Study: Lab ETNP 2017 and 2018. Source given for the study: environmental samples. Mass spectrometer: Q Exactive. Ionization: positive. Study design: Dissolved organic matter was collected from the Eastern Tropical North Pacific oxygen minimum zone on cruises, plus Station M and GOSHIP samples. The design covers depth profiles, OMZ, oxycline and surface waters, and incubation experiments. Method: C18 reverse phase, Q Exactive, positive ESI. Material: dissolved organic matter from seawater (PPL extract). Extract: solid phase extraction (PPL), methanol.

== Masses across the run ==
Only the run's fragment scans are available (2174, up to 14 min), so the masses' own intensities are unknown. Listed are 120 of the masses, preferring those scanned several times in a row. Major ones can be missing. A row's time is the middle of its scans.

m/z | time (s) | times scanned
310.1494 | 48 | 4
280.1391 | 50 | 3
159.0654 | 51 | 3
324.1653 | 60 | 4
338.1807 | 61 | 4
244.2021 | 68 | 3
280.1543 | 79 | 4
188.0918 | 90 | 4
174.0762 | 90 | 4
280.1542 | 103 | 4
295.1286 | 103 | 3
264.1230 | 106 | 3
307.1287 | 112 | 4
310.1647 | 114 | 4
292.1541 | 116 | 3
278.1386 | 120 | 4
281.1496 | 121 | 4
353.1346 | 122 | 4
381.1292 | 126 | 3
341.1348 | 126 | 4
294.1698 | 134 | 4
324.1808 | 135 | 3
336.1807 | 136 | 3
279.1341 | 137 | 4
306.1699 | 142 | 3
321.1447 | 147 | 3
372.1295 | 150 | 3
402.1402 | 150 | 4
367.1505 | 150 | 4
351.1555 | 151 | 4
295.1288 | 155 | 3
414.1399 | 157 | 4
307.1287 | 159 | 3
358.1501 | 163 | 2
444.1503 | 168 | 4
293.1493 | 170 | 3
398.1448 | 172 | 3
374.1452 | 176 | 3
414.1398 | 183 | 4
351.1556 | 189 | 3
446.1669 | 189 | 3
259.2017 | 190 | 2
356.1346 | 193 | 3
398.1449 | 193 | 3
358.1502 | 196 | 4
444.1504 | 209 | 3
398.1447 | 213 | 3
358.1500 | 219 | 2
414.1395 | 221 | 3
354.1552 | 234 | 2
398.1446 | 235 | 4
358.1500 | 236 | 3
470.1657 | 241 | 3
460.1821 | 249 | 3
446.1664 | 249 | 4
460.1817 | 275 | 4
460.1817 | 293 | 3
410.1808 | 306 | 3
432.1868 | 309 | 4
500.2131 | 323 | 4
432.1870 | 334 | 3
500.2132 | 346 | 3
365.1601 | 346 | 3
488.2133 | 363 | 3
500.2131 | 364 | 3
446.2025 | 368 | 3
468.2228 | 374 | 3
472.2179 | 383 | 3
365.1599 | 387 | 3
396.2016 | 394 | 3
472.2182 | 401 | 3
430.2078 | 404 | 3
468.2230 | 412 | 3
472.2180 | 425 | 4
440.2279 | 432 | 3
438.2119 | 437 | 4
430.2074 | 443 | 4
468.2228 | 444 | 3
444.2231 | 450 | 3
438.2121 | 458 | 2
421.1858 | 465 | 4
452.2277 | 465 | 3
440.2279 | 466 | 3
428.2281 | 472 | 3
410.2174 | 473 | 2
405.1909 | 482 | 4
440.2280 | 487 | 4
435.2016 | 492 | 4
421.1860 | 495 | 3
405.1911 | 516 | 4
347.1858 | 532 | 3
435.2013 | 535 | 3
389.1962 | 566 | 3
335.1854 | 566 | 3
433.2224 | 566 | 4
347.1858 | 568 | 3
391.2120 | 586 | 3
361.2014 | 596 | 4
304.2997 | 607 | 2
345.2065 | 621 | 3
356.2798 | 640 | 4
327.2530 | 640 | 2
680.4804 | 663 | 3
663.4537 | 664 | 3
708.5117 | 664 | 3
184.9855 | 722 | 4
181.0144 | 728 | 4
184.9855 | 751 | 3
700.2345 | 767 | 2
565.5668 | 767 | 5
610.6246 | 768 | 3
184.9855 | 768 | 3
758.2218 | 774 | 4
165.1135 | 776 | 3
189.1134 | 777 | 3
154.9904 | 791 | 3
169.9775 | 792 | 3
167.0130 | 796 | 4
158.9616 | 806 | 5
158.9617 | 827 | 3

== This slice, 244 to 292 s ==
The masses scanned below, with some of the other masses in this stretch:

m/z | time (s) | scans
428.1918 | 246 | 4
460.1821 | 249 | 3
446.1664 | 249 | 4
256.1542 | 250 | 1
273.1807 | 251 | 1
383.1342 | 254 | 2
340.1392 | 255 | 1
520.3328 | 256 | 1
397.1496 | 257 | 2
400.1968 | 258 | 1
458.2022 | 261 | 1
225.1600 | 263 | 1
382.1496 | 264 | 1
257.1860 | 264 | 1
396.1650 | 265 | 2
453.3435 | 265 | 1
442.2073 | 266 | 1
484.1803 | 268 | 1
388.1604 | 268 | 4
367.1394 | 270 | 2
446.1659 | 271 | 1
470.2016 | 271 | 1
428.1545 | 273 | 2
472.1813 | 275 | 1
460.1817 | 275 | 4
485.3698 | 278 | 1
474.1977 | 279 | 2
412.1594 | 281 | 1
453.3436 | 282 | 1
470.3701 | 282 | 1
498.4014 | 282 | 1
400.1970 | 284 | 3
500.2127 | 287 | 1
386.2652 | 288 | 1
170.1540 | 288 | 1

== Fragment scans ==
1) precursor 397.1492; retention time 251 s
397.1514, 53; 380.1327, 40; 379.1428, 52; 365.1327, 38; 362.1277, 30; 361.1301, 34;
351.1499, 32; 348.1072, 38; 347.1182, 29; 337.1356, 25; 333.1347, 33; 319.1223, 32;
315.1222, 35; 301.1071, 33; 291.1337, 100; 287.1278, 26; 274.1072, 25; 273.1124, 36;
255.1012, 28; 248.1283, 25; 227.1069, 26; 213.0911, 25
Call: C19H25O9+; most likely C19H24O9 as [M+H]+. No structure assigned. A better scan would help confirm this.
Peak assignments: 397.1514 precursor; 333.1347 C18H21O6+; 315.1222 C18H19O5+; 301.1071 C17H17O5+; 287.1278 C17H19O4+; 273.1124 C16H17O4+; 255.1012 C16H15O3+; 227.1069 C15H15O2+; 213.0911 C14H13O2+

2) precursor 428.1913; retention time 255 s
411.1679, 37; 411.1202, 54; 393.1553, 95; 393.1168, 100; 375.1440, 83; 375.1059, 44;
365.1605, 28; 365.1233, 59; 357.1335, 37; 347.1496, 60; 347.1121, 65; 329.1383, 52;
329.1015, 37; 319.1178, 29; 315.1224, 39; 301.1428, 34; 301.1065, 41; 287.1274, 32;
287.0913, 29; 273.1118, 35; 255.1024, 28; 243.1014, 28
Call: C20H30NO9+; most likely C20H26O9 as [M+NH4]+. No structure assigned.
Peak assignments: 393.1553 C20H25O8+; 375.1440 C20H23O7+; 365.1605 C19H25O7+; 365.1233 C18H21O8+; 357.1335 C20H21O6+; 347.1496 C19H23O6+; 347.1121 C18H19O7+; 329.1383 C19H21O5+; 329.1015 C18H17O6+; 319.1178 C17H19O6+; 315.1224 C18H19O5+; 301.1428 C18H21O4+; 301.1065 C17H17O5+; 287.1274 C17H19O4+

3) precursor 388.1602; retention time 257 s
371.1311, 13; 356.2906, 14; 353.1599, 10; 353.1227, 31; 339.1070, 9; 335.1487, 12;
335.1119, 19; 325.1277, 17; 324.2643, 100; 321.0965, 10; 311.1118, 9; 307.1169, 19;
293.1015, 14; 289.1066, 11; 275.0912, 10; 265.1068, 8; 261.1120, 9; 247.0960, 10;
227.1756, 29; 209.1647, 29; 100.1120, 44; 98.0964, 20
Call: Best ion formula, uncertain: C17H26NO9+.
Peak assignments: 353.1227 C17H21O8+; 339.1070 C16H19O8+; 335.1119 C17H19O7+; 325.1277 C16H21O7+; 321.0965 C16H17O7+; 311.1118 C15H19O7+; 307.1169 C16H19O6+; 293.1015 C15H17O6+; 289.1066 C16H17O5+; 275.0912 C15H15O5+; 265.1068 C14H17O5+; 261.1120 C15H17O4+; 247.0960 C14H15O4+

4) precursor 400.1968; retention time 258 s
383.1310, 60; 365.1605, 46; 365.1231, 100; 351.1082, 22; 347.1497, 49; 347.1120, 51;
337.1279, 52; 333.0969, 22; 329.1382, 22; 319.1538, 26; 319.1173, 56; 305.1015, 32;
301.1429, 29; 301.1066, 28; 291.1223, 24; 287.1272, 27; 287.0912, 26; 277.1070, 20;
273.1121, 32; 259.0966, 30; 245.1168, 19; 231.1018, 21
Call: C19H30NO8+; most likely C19H26O8 as [M+NH4]+. No structure assigned.
Peak assignments: 365.1605 C19H25O7+; 347.1497 C19H23O6+; 337.1279 C17H21O7+; 329.1382 C19H21O5+; 319.1538 C18H23O5+; 319.1173 C17H19O6+; 305.1015 C16H17O6+; 301.1429 C18H21O4+; 301.1066 C17H17O5+; 291.1223 C16H19O5+; 287.1272 C17H19O4+; 287.0912 C16H15O5+; 273.1121 C16H17O4+

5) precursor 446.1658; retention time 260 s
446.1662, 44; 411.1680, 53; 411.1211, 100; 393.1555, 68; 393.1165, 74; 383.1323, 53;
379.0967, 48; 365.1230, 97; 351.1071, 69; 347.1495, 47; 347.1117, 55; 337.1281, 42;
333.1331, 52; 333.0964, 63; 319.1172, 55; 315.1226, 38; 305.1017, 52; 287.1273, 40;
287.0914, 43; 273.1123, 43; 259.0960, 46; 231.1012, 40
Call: Best ion formula, uncertain: C19H28NO11+.
Peak assignments: 446.1662 precursor; 393.1165 C19H21O9+; 383.1323 C18H23O9+; 365.1230 C18H21O8+; 351.1071 C17H19O8+; 347.1117 C18H19O7+; 337.1281 C17H21O7+; 333.1331 C18H21O6+; 333.0964 C17H17O7+; 319.1172 C17H19O6+; 315.1226 C18H19O5+; 305.1017 C16H17O6+; 287.1273 C17H19O4+; 287.0914 C16H15O5+; 273.1123 C16H17O4+; 231.1012 C14H15O3+

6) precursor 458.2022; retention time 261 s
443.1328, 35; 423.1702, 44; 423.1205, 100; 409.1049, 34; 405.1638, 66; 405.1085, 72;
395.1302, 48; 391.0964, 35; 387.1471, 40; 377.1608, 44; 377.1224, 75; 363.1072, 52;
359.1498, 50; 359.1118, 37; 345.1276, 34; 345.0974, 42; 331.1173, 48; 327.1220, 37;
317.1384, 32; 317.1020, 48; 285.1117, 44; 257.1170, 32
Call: Best ion formula, uncertain: C21H32NO10+.

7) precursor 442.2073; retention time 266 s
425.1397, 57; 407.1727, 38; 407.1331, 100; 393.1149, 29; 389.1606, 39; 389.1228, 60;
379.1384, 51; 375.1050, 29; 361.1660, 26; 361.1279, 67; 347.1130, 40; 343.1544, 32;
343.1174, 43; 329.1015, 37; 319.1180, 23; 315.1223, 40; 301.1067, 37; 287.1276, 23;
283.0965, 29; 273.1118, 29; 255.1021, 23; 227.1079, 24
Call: C21H32NO9+; most likely C21H28O9 as [M+NH4]+. No structure assigned. A better scan would help confirm this.
Peak assignments: 389.1606 C21H25O7+; 379.1384 C19H23O8+; 361.1660 C20H25O6+; 361.1279 C19H21O7+; 347.1130 C18H19O7+; 343.1544 C20H23O5+; 343.1174 C19H19O6+; 329.1015 C18H17O6+; 315.1223 C18H19O5+

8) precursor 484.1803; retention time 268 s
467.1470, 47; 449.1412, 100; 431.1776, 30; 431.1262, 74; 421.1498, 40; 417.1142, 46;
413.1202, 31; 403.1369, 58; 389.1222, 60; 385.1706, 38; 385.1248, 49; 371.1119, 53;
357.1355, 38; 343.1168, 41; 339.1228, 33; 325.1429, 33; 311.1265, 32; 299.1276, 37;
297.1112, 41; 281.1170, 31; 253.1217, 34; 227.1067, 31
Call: Ion formula C22H30NO11+; adduct and structure open.
Peak assignments: 431.1776 C19H29NO10+•; 421.1498 C21H25O9+; 403.1369 C21H23O8+; 389.1222 C20H21O8+; 371.1119 C20H19O7+; 343.1168 C19H19O6+; 339.1228 C20H19O5+; 325.1429 C20H21O4+; 311.1265 C19H19O4+; 299.1276 C18H19O4+; 253.1217 C17H17O2+; 227.1067 C15H15O2+

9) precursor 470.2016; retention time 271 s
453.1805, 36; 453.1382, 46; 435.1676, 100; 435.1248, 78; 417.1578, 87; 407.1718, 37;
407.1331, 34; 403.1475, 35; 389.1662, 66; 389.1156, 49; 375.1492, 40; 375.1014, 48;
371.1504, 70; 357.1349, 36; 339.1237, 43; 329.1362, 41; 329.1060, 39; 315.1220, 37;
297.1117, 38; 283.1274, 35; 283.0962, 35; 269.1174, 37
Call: Ion formula C22H32NO10+; adduct and structure open.

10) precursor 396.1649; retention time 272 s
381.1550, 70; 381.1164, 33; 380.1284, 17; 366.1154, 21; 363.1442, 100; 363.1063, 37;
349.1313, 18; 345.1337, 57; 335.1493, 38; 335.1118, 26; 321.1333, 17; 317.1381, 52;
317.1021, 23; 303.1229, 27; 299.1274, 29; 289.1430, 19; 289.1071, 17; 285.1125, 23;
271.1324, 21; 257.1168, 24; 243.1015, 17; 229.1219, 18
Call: Best ion formula, uncertain: C19H26NO8+.
Peak assignments: 335.1493 C18H23O6+; 335.1118 C17H19O7+; 321.1333 C17H21O6+; 317.1381 C18H21O5+; 317.1021 C17H17O6+; 303.1229 C17H19O5+; 299.1274 C18H19O4+; 289.1430 C17H21O4+; 289.1071 C16H17O5+; 285.1125 C17H17O4+; 271.1324 C17H19O3+; 257.1168 C16H17O3+; 243.1015 C15H15O3+; 229.1219 C15H17O2+

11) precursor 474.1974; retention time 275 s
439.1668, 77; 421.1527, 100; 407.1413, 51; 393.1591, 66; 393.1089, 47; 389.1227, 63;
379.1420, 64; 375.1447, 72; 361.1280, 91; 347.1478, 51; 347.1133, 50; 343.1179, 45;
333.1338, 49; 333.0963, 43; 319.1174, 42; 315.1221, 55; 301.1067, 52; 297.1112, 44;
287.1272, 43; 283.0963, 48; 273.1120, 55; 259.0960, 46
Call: Ion formula C21H32NO11+; adduct and structure open.
Peak assignments: 407.1413 C16H25NO11+•; 389.1227 C20H21O8+; 375.1447 C20H23O7+; 361.1280 C19H21O7+; 347.1478 C19H23O6+; 347.1133 C18H19O7+; 343.1179 C19H19O6+; 333.1338 C18H21O6+; 315.1221 C18H19O5+; 297.1112 C18H17O4+; 259.0960 C15H15O4+

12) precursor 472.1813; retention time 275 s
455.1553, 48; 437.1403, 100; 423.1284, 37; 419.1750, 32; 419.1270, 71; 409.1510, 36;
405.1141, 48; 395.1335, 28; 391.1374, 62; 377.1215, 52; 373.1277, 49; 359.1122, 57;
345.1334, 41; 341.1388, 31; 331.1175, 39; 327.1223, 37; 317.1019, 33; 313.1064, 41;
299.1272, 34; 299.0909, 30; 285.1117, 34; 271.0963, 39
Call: Ion formula C21H30NO11+; adduct and structure open.
Peak assignments: 455.1553 C21H27O11+; 423.1284 C20H23O10+; 409.1510 C20H25O9+; 395.1335 C19H23O9+; 391.1374 C20H23O8+; 377.1215 C19H21O8+; 373.1277 C20H21O7+; 359.1122 C19H19O7+; 345.1334 C19H21O6+; 341.1388 C20H21O5+; 331.1175 C18H19O6+; 327.1223 C19H19O5+; 313.1064 C18H17O5+; 299.1272 C18H19O4+

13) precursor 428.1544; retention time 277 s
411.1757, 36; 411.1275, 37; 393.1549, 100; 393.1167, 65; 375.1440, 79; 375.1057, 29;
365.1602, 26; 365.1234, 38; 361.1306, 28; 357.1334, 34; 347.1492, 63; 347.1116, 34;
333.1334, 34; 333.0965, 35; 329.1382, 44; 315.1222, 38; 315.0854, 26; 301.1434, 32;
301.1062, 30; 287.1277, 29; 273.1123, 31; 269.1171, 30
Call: C19H26NO10+; most likely C19H22O10 as [M+NH4]+. No structure assigned.
Peak assignments: 411.1275 C19H23O10+; 393.1167 C19H21O9+; 375.1057 C19H19O8+; 365.1234 C18H21O8+; 347.1116 C18H19O7+; 333.1334 C18H21O6+; 333.0965 C17H17O7+; 315.1222 C18H19O5+; 315.0854 C17H15O6+; 301.1434 C18H21O4+; 301.1062 C17H17O5+; 287.1277 C17H19O4+; 273.1123 C16H17O4+; 269.1171 C17H17O3+

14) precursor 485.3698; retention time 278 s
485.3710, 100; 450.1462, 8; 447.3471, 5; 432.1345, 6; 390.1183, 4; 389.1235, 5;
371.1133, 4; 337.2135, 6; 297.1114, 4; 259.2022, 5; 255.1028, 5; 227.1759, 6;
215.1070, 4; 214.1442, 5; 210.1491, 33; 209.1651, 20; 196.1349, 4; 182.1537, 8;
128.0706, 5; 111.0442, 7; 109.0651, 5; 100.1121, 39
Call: C25H49N4O5+; most likely C25H48N4O5 as [M+H]+. No structure assigned. A better scan would help confirm this.
Peak assignments: 485.3710 precursor; 259.2022 C13H27N2O3+; 255.1028 C16H15O3+; 227.1759 C12H23N2O2+; 215.1070 C14H15O2+; 214.1442 C11H20NO3+; 210.1491 C12H20NO2+; 209.1651 C12H21N2O+; 182.1537 C11H20NO+; 128.0706 C6H10NO2+; 111.0442 C6H7O2+; 109.0651 C7H9O+; 100.1121 C6H14N+

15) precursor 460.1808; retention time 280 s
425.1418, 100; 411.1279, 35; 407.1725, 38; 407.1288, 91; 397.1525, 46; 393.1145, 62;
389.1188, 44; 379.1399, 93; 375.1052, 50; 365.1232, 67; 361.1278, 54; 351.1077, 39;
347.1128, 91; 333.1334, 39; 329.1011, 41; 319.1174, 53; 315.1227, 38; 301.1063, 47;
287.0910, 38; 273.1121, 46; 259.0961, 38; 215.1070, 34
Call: C20H30NO11+; most likely C20H26O11 as [M+NH4]+. No structure assigned.
Peak assignments: 411.1279 C19H23O10+; 379.1399 C19H23O8+; 365.1232 C18H21O8+; 361.1278 C19H21O7+; 351.1077 C17H19O8+; 347.1128 C18H19O7+; 333.1334 C18H21O6+; 329.1011 C18H17O6+; 319.1174 C17H19O6+; 315.1227 C18H19O5+; 301.1063 C17H17O5+; 215.1070 C14H15O2+

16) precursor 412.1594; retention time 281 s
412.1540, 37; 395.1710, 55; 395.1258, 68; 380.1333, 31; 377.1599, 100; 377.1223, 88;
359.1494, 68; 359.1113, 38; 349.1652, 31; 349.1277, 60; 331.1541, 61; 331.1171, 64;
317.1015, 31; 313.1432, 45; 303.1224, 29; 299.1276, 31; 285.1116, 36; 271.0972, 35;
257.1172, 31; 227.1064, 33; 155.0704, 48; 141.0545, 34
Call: Ion formula C19H26NO9+; adduct and structure open.
Peak assignments: 380.1333 C18H22NO8+; 377.1223 C19H21O8+; 359.1113 C19H19O7+; 349.1277 C18H21O7+; 331.1171 C18H19O6+; 317.1015 C17H17O6+; 303.1224 C17H19O5+; 299.1276 C18H19O4+; 285.1116 C17H17O4+; 271.0972 C16H15O4+; 257.1172 C16H17O3+; 227.1064 C15H15O2+; 155.0704 C8H11O3+; 141.0545 C7H9O3+

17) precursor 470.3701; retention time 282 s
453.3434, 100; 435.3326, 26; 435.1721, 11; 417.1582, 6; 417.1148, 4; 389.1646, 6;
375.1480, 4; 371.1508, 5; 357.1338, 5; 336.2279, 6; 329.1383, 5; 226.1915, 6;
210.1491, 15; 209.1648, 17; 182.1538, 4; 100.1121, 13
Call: Tentatively O=C1CCCCC(=O)NCCCCCCNC(=O)CCCCC(=O)NCCCCCCN1 (C24H44N4O4, [M+NH4]+). Likely class: Lactams.
Peak assignments: 453.3434 C24H45N4O4+; 435.3326 C24H43N4O3+; 226.1915 C12H24N3O+; 210.1491 C12H20NO2+; 209.1648 C12H21N2O+; 182.1538 C11H20NO+; 100.1121 C6H14N+
Structure candidates for C24H44N4O4 [M+NH4]+, most likely first: O=C1CCCCC(=O)NCCCCCCNC(=O)CCCCC(=O)NCCCCCCN1 0.62; something else 0.38

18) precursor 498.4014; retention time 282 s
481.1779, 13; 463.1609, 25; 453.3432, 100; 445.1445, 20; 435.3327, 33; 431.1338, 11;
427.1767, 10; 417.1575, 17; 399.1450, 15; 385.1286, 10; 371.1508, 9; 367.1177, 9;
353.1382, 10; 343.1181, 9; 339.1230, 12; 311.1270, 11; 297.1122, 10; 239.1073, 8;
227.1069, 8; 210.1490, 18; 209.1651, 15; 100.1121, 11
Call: Losses from the precursor: C2H7N to 453.3432. Fragments with one fitting formula: 100.1121 C6H14N+. No confident formula. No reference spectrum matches.

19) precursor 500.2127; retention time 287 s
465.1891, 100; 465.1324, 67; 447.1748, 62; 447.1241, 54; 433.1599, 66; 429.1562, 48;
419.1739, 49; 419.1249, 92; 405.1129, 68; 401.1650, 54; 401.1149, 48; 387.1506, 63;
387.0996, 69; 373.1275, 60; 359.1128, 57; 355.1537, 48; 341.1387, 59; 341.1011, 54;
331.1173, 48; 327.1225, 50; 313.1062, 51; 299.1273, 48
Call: Ion formula C23H34NO11+; adduct and structure open. A better scan would help confirm this.

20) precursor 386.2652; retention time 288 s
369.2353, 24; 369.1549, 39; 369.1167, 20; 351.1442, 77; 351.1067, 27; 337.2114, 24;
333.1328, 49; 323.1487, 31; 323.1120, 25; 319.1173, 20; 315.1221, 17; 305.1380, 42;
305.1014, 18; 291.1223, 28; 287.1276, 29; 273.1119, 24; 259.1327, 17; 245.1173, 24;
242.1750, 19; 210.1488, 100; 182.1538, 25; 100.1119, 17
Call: Best ion formula, uncertain: C19H36N3O5+. A better scan would help confirm this. Much of the strong signal is not assigned to this ion.

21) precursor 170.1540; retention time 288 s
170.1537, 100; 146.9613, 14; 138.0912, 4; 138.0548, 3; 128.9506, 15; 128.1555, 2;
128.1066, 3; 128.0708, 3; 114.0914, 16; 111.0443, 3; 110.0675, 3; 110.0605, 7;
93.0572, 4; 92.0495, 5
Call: Ion formula C10H20NO+; adduct and structure open.

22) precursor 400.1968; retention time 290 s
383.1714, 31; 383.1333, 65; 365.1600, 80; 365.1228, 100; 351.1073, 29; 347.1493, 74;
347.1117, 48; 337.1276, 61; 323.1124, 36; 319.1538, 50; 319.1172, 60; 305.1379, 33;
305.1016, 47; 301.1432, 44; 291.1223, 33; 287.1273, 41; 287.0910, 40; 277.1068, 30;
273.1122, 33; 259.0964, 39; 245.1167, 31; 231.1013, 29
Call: C19H30NO8+; most likely C19H26O8 as [M+NH4]+. No structure assigned.
Peak assignments: 383.1714 C19H27O8+; 365.1600 C19H25O7+; 347.1493 C19H23O6+; 337.1276 C17H21O7+; 323.1124 C16H19O7+; 319.1538 C18H23O5+; 319.1172 C17H19O6+; 305.1379 C17H21O5+; 305.1016 C16H17O6+; 301.1432 C18H21O4+; 291.1223 C16H19O5+; 287.1273 C17H19O4+; 287.0910 C16H15O5+; 273.1122 C16H17O4+

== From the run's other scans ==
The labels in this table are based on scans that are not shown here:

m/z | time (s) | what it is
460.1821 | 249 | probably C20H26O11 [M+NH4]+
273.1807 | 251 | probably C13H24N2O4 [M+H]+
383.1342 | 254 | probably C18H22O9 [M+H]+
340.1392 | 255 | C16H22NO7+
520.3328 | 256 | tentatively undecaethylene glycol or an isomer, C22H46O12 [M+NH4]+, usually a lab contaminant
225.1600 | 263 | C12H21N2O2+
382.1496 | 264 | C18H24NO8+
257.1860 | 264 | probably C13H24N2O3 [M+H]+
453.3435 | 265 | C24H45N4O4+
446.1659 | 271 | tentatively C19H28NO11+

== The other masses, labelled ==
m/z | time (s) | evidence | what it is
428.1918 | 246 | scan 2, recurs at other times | probably C20H26O9 [M+NH4]+ (perhaps background, or a peak's tail)
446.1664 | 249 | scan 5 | tentatively C19H28NO11+
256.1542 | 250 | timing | probably [M+H-NH3]+ of the molecule that gives 273.1807 (C13H24N2O4)
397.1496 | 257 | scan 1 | probably C19H24O9 [M+H]+
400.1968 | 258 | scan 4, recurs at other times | probably C19H26O8 [M+NH4]+ (perhaps background, or a peak's tail)
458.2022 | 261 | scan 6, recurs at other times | tentatively C21H32NO10+ (perhaps background, or a peak's tail)
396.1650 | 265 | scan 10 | tentatively C19H26NO8+
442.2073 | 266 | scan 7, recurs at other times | probably C21H28O9 [M+NH4]+ (perhaps background, or a peak's tail)
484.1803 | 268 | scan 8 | C22H30NO11+
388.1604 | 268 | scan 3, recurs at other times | tentatively C17H26NO9+ (perhaps background, or a peak's tail)
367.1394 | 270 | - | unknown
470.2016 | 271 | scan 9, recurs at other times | probably C22H32NO10+ (perhaps background, or a peak's tail)
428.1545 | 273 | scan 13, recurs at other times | probably C19H22O10 [M+NH4]+ (perhaps background, or a peak's tail)
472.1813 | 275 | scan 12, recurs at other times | C21H30NO11+ (perhaps background, or a peak's tail)
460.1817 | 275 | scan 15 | probably C20H26O11 [M+NH4]+
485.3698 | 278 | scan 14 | probably C25H48N4O5 [M+H]+
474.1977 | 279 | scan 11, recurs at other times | C21H32NO11+ (perhaps background, or a peak's tail)
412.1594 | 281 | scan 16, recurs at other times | C19H26NO9+ (perhaps background, or a peak's tail)
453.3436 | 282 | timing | probably [M+H]+ of the molecule that gives 470.3701 (tentatively O=C1CCCCC(=O)NCCCCCCNC(=O)CCCCC(=O)NCCCCCCN1), usually a lab contaminant
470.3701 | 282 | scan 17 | tentatively O=C1CCCCC(=O)NCCCCCCNC(=O)CCCCC(=O)NCCCCCCN1, C24H44N4O4 [M+NH4]+, usually a lab contaminant
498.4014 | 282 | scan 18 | unknown
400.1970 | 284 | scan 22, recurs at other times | probably C19H26O8 [M+NH4]+ (perhaps background, or a peak's tail)
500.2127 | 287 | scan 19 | probably C23H34NO11+
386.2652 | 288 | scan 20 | tentatively C19H36N3O5+ (the spectrum may be mixed)
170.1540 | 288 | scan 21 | probably C10H20NO+

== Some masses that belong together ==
- At 251 s, 2 masses probably come from one molecule, C13H24N2O4: 273.1807 [M+H]+ and 256.1542 [M+H-NH3]+.
- At 282 s, 2 masses probably come from one molecule, tentatively O=C1CCCCC(=O)NCCCCCCNC(=O)CCCCC(=O)NCCCCCCN1 (C24H44N4O4), usually a lab contaminant: 470.3701 [M+NH4]+ and 453.3436 [M+H]+.